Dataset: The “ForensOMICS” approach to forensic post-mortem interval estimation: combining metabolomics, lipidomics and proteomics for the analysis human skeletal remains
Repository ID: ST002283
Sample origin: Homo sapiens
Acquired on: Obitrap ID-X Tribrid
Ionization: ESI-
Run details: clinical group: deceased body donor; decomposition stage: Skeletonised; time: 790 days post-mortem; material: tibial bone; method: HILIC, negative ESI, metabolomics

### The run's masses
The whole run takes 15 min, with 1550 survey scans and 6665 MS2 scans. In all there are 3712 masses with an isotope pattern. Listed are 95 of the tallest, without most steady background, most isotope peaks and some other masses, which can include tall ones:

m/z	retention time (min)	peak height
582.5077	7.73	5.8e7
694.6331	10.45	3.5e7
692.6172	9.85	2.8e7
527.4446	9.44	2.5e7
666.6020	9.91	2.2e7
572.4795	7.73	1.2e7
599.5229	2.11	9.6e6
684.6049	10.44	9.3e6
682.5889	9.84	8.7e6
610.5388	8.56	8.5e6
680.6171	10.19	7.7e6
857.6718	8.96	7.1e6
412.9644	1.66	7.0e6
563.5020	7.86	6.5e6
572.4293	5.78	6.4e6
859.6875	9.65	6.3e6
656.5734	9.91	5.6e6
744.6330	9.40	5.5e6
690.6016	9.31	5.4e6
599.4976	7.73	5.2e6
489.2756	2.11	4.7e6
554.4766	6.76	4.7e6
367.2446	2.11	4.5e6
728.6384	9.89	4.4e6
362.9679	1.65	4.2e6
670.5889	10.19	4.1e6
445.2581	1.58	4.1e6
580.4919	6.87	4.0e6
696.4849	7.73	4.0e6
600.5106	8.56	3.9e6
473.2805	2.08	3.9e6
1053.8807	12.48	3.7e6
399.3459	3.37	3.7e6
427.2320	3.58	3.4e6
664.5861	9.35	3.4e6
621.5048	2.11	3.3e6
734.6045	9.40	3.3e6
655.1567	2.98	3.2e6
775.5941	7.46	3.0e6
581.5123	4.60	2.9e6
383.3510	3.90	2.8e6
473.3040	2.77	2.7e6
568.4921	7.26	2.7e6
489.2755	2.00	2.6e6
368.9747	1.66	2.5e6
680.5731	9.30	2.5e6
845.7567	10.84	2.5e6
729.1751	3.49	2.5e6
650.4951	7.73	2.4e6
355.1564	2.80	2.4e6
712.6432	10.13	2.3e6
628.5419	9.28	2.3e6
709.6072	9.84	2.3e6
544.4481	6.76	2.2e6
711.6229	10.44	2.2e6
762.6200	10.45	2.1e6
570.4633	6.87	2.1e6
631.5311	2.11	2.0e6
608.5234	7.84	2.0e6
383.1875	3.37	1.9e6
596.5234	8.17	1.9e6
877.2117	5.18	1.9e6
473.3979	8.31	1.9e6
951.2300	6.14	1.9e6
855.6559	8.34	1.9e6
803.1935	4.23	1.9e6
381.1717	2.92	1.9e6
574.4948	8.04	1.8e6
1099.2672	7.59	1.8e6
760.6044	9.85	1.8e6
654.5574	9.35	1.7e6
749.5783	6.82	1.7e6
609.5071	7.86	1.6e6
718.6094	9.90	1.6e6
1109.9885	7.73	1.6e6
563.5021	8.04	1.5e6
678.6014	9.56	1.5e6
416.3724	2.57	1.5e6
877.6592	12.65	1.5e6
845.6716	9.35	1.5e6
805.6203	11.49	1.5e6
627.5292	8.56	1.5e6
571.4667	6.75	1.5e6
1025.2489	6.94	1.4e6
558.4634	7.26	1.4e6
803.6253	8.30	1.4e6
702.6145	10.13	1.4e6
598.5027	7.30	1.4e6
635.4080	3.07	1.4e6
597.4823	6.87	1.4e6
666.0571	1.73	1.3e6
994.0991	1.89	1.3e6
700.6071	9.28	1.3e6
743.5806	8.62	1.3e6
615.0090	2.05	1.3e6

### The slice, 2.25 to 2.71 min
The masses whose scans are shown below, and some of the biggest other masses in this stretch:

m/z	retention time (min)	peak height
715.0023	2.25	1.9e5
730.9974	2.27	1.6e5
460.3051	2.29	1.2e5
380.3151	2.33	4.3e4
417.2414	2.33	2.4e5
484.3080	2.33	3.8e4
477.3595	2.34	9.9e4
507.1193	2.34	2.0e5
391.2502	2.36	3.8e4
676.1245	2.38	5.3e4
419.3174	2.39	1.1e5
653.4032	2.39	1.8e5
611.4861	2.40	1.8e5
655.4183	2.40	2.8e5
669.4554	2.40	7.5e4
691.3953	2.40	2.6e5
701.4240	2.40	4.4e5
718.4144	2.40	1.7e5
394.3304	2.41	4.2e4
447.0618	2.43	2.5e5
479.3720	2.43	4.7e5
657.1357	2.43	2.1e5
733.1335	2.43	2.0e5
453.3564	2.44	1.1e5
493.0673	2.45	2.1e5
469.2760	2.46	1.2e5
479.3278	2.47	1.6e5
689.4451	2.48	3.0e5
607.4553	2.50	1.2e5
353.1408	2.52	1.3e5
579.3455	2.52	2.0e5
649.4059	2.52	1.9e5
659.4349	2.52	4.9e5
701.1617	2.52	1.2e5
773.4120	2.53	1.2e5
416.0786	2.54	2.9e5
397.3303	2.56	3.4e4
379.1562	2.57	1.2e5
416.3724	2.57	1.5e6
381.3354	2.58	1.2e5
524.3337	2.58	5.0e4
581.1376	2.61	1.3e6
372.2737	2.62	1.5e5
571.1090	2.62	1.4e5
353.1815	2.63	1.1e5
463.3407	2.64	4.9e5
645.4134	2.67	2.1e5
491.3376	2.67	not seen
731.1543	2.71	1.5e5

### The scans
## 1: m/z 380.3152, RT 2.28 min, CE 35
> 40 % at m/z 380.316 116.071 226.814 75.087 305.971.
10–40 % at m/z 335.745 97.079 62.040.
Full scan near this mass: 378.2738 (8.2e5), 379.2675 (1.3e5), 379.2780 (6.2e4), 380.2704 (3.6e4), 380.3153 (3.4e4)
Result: Ion formula C23H42NO3-; adduct and structure open. This scan alone may not settle the call. Much of the strong signal is not assigned to this ion. The spectrum may be mixed.

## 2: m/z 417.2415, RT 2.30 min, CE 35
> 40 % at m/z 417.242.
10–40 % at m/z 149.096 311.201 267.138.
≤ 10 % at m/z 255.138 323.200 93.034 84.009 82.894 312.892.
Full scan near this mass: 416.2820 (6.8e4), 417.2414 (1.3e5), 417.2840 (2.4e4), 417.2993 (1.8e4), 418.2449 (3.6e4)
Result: Likely formula C28H34O3 ([M-H]-, ion C28H33O3-). (p = 0.97). Likely class: Benzene and substituted derivatives.
Candidates for C28H34O3 [M-H]-, with the chance of each: 2,6-bis[(3-tert-butyl-2-hydroxyphenyl)methyl]phenol, CC(C)(C)c1cccc(Cc2cccc(Cc3cccc(C(C)(C)C)c3O)c2O)c1O, p=13%; CC(C)(C)c1ccc(O)c(Cc2cc(C(C)(C)C)cc(Cc3ccccc3O)c2O)c1 (in silico), p=11%; something else, p=76%

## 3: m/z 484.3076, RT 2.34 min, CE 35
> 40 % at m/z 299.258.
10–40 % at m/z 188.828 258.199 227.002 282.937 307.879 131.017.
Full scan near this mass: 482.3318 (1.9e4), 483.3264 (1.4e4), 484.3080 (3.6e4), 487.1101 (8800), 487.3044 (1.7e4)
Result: Ranked ion formulas (unconfirmed): C26H46NO5S- 0.31. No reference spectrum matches.

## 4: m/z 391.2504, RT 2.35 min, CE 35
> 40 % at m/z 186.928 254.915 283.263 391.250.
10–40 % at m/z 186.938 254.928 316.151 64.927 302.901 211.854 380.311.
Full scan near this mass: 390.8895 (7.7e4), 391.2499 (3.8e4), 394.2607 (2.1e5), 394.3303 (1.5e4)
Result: Best ion formula, uncertain: C20H39O5S-. This scan alone may not settle the call. Much of the strong signal is not assigned to this ion. The spectrum may be mixed.

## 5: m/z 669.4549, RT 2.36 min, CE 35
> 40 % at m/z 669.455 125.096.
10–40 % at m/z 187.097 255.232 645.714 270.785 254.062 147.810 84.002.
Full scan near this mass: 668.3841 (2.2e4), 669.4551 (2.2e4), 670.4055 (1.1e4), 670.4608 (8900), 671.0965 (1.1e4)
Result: Best ion formula, uncertain: C37H65O10-.

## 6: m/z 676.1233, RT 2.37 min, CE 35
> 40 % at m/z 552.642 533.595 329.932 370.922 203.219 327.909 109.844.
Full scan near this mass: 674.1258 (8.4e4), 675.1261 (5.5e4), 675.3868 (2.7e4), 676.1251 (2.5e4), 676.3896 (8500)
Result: Reads as inorganic or metal-containing ion. (p = 0.65)

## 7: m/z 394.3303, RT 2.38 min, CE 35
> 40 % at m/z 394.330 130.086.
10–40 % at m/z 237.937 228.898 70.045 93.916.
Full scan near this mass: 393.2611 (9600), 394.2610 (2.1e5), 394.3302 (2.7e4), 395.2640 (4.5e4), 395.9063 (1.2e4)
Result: Ion formula C24H44NO3-; adduct and structure open. This scan alone may not settle the call. The spectrum may be mixed.

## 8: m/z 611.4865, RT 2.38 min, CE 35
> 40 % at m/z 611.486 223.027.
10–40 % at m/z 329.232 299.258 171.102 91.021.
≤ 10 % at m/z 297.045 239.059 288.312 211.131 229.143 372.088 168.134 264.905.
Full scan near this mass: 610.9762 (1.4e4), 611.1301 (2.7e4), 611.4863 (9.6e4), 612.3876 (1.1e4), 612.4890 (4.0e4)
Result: Best ion formula, uncertain: C36H67O7-. This scan alone may not settle the call.

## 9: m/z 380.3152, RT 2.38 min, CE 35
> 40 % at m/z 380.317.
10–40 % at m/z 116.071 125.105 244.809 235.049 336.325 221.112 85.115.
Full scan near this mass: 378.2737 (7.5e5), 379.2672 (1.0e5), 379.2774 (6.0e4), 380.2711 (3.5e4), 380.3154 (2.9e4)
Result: Neutral losses: CO2 to 336.325. Best ion formula, uncertain: C23H42NO3-. This scan alone may not settle the call. The spectrum may be mixed.

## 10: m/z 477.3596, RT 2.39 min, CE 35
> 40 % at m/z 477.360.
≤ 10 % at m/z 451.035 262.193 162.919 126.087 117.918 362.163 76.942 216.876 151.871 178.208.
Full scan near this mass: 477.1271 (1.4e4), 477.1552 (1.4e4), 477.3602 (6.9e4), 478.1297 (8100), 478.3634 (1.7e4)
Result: Best ion formula, uncertain: C29H49O5-. This ion alone may not settle the call.

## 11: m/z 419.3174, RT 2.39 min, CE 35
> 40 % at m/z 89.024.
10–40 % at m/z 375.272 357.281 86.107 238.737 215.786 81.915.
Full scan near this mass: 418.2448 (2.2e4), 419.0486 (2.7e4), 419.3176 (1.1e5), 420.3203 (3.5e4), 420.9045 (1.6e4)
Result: Best ion formula, uncertain: C24H44NaO4-. This ion alone may not settle the call.

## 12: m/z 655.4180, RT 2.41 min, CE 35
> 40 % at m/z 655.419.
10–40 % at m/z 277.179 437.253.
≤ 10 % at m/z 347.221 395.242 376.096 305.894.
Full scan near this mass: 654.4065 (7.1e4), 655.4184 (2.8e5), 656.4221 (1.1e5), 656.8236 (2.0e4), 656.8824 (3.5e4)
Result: Tentatively CC(C)(C)c1cc(CCC(=O)OCC(CO)(CO)COC(=O)CCc2cc(C(C)(C)C)c(O)c(C(C)(C)C)c2)cc(C(C)(C)C)c1O (C39H60O8, [M-H]-). (p = 0.63). Likely class: Benzene and substituted derivatives.
Candidates for C39H60O8 [M-H]-, with the chance of each: CC(C)(C)c1cc(CCC(=O)OCC(CO)(CO)COC(=O)CCc2cc(C(C)(C)C)c(O)c(C(C)(C)C)c2)cc(C(C)(C)C)c1O, p=63%; something else, p=37%

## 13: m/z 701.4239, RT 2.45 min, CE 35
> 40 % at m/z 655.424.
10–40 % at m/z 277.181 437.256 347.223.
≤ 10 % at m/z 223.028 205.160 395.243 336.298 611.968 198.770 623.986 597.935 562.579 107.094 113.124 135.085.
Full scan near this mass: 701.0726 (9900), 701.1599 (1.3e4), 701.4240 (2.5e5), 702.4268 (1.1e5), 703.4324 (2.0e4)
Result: Comes out with scan 12, and together they fit one molecule, C39H60O8, as [M-H]- there and [M+HCOO]- here. The ion is then C40H61O10-.

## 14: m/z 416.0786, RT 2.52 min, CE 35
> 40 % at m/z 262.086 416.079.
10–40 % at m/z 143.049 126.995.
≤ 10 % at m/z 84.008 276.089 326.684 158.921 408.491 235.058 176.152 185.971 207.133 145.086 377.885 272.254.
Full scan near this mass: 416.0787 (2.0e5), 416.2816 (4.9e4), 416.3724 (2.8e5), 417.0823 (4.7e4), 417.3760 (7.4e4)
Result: Tentatively O=C(Nc1ccccc1)c1cc2ccccc2c(N=Nc2cc(Cl)ccc2O)c1O (C23H16ClN3O3, [M-H]-). (p = 0.53) Likely class: Naphthalenes. The spectrum may be mixed.
Candidates for C23H16ClN3O3 [M-H]-, with the chance of each: O=C(Nc1ccccc1)c1cc2ccccc2c(N=Nc2cc(Cl)ccc2O)c1O, p=53%; something else, p=47%

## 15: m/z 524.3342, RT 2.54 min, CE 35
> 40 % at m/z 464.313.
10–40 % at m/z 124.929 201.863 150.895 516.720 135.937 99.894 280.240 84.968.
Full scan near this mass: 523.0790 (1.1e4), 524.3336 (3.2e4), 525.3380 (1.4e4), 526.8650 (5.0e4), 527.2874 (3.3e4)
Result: Neutral losses: C2H4O2 to 464.313. Best ion formula, uncertain: C25H51NO8P-. This scan alone may not settle the call. (p = 0.70)

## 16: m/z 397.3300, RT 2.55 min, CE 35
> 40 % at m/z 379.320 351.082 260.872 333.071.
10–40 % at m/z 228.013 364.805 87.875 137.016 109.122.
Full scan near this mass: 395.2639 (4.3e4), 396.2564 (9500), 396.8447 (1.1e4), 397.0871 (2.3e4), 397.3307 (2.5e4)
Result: Neutral losses: H2O to 379.320. Ion formula C24H45O4-; adduct and structure open. This scan alone may not settle the call. Much of the strong signal is not assigned to this ion. The spectrum may be mixed.

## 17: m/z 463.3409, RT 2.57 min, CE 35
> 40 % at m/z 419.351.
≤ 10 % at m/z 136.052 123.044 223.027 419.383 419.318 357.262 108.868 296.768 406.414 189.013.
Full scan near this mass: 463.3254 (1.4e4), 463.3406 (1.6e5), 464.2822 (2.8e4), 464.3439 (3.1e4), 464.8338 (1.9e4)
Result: Ion formula C28H47O5-; adduct and structure open. (p = 0.98) Likely class: Prenol lipids.

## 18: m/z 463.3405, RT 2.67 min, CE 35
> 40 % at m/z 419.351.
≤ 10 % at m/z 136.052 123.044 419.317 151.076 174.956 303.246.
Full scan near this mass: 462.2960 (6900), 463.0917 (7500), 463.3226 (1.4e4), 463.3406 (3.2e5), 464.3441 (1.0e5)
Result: Ion formula C28H47O5-; adduct and structure open. (p = 0.98)

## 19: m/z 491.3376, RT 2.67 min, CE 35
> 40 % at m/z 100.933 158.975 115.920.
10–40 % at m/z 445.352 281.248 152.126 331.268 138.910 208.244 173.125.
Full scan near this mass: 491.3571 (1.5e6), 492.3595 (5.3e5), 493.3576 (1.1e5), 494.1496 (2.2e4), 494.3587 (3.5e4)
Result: Best ion formula, uncertain: C27H48NaO6-. This ion alone may not settle the call. Much of the strong signal is not assigned to this ion.

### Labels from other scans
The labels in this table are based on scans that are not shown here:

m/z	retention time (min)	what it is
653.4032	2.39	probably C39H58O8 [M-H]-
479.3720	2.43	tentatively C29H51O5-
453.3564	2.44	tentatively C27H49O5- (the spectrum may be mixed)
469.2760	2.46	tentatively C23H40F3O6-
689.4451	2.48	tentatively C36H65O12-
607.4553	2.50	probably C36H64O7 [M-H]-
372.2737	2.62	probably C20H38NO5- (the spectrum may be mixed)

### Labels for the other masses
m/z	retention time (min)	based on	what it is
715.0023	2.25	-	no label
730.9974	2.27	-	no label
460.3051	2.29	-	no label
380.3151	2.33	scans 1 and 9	probably C23H42NO3- (the spectrum may be mixed)
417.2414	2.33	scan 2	probably C28H34O3 [M-H]-
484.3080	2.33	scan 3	no label
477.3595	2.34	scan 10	tentatively C29H49O5-
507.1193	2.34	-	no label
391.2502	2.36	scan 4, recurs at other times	tentatively C20H39O5S- (the spectrum may be mixed) (perhaps background, or a peak's tail)
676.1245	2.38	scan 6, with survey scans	probably an isotope peak of 674.1257
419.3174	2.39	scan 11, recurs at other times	tentatively C24H44NaO4- (perhaps background, or a peak's tail)
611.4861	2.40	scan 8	tentatively C36H67O7-
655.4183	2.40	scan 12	tentatively CC(C)(C)c1cc(CCC(=O)OCC(CO)(CO)COC(=O)CCc2cc(C(C)(C)C)c(O)c(C(C)(C)C)c2)cc(C(C)(C)C)c1O, C39H60O8 [M-H]-, usually a lab contaminant
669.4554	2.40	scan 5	tentatively C37H65O10-
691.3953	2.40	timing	probably [M+Cl]- of the molecule that gives 655.4183 (C39H60O8), usually a lab contaminant
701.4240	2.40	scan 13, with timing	probably [M+HCOO]- of the molecule that gives 655.4183 (C39H60O8), usually a lab contaminant
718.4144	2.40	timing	probably [M+NO3]- of the molecule that gives 655.4183 (C39H60O8), usually a lab contaminant
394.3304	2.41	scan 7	probably C24H44NO3- (the spectrum may be mixed)
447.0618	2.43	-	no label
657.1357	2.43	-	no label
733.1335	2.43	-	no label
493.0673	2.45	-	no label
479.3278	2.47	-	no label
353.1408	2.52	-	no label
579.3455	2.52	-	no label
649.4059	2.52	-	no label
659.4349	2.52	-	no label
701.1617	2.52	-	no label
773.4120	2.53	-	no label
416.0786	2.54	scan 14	tentatively O=C(Nc1ccccc1)c1cc2ccccc2c(N=Nc2cc(Cl)ccc2O)c1O, C23H16ClN3O3 [M-H]- (the spectrum may be mixed)
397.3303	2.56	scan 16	probably C24H45O4- (the spectrum may be mixed)
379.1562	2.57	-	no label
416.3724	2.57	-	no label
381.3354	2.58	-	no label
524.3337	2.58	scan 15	tentatively C25H51NO8P-
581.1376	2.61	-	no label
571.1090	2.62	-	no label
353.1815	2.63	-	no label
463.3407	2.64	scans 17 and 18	C28H47O5-
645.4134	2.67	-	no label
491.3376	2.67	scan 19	tentatively C27H48NaO6- (the spectrum may be mixed) (not in the survey scan, so doubtful)
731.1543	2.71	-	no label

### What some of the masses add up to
- At 2.40 min, 4 masses probably come from one molecule, tentatively CC(C)(C)c1cc(CCC(=O)OCC(CO)(CO)COC(=O)CCc2cc(C(C)(C)C)c(O)c(C(C)(C)C)c2)cc(C(C)(C)C)c1O (C39H60O8), usually a lab contaminant: 655.4183 [M-H]-, 701.4240 [M+HCOO]-, 691.3953 [M+Cl]- and 718.4144 [M+NO3]-.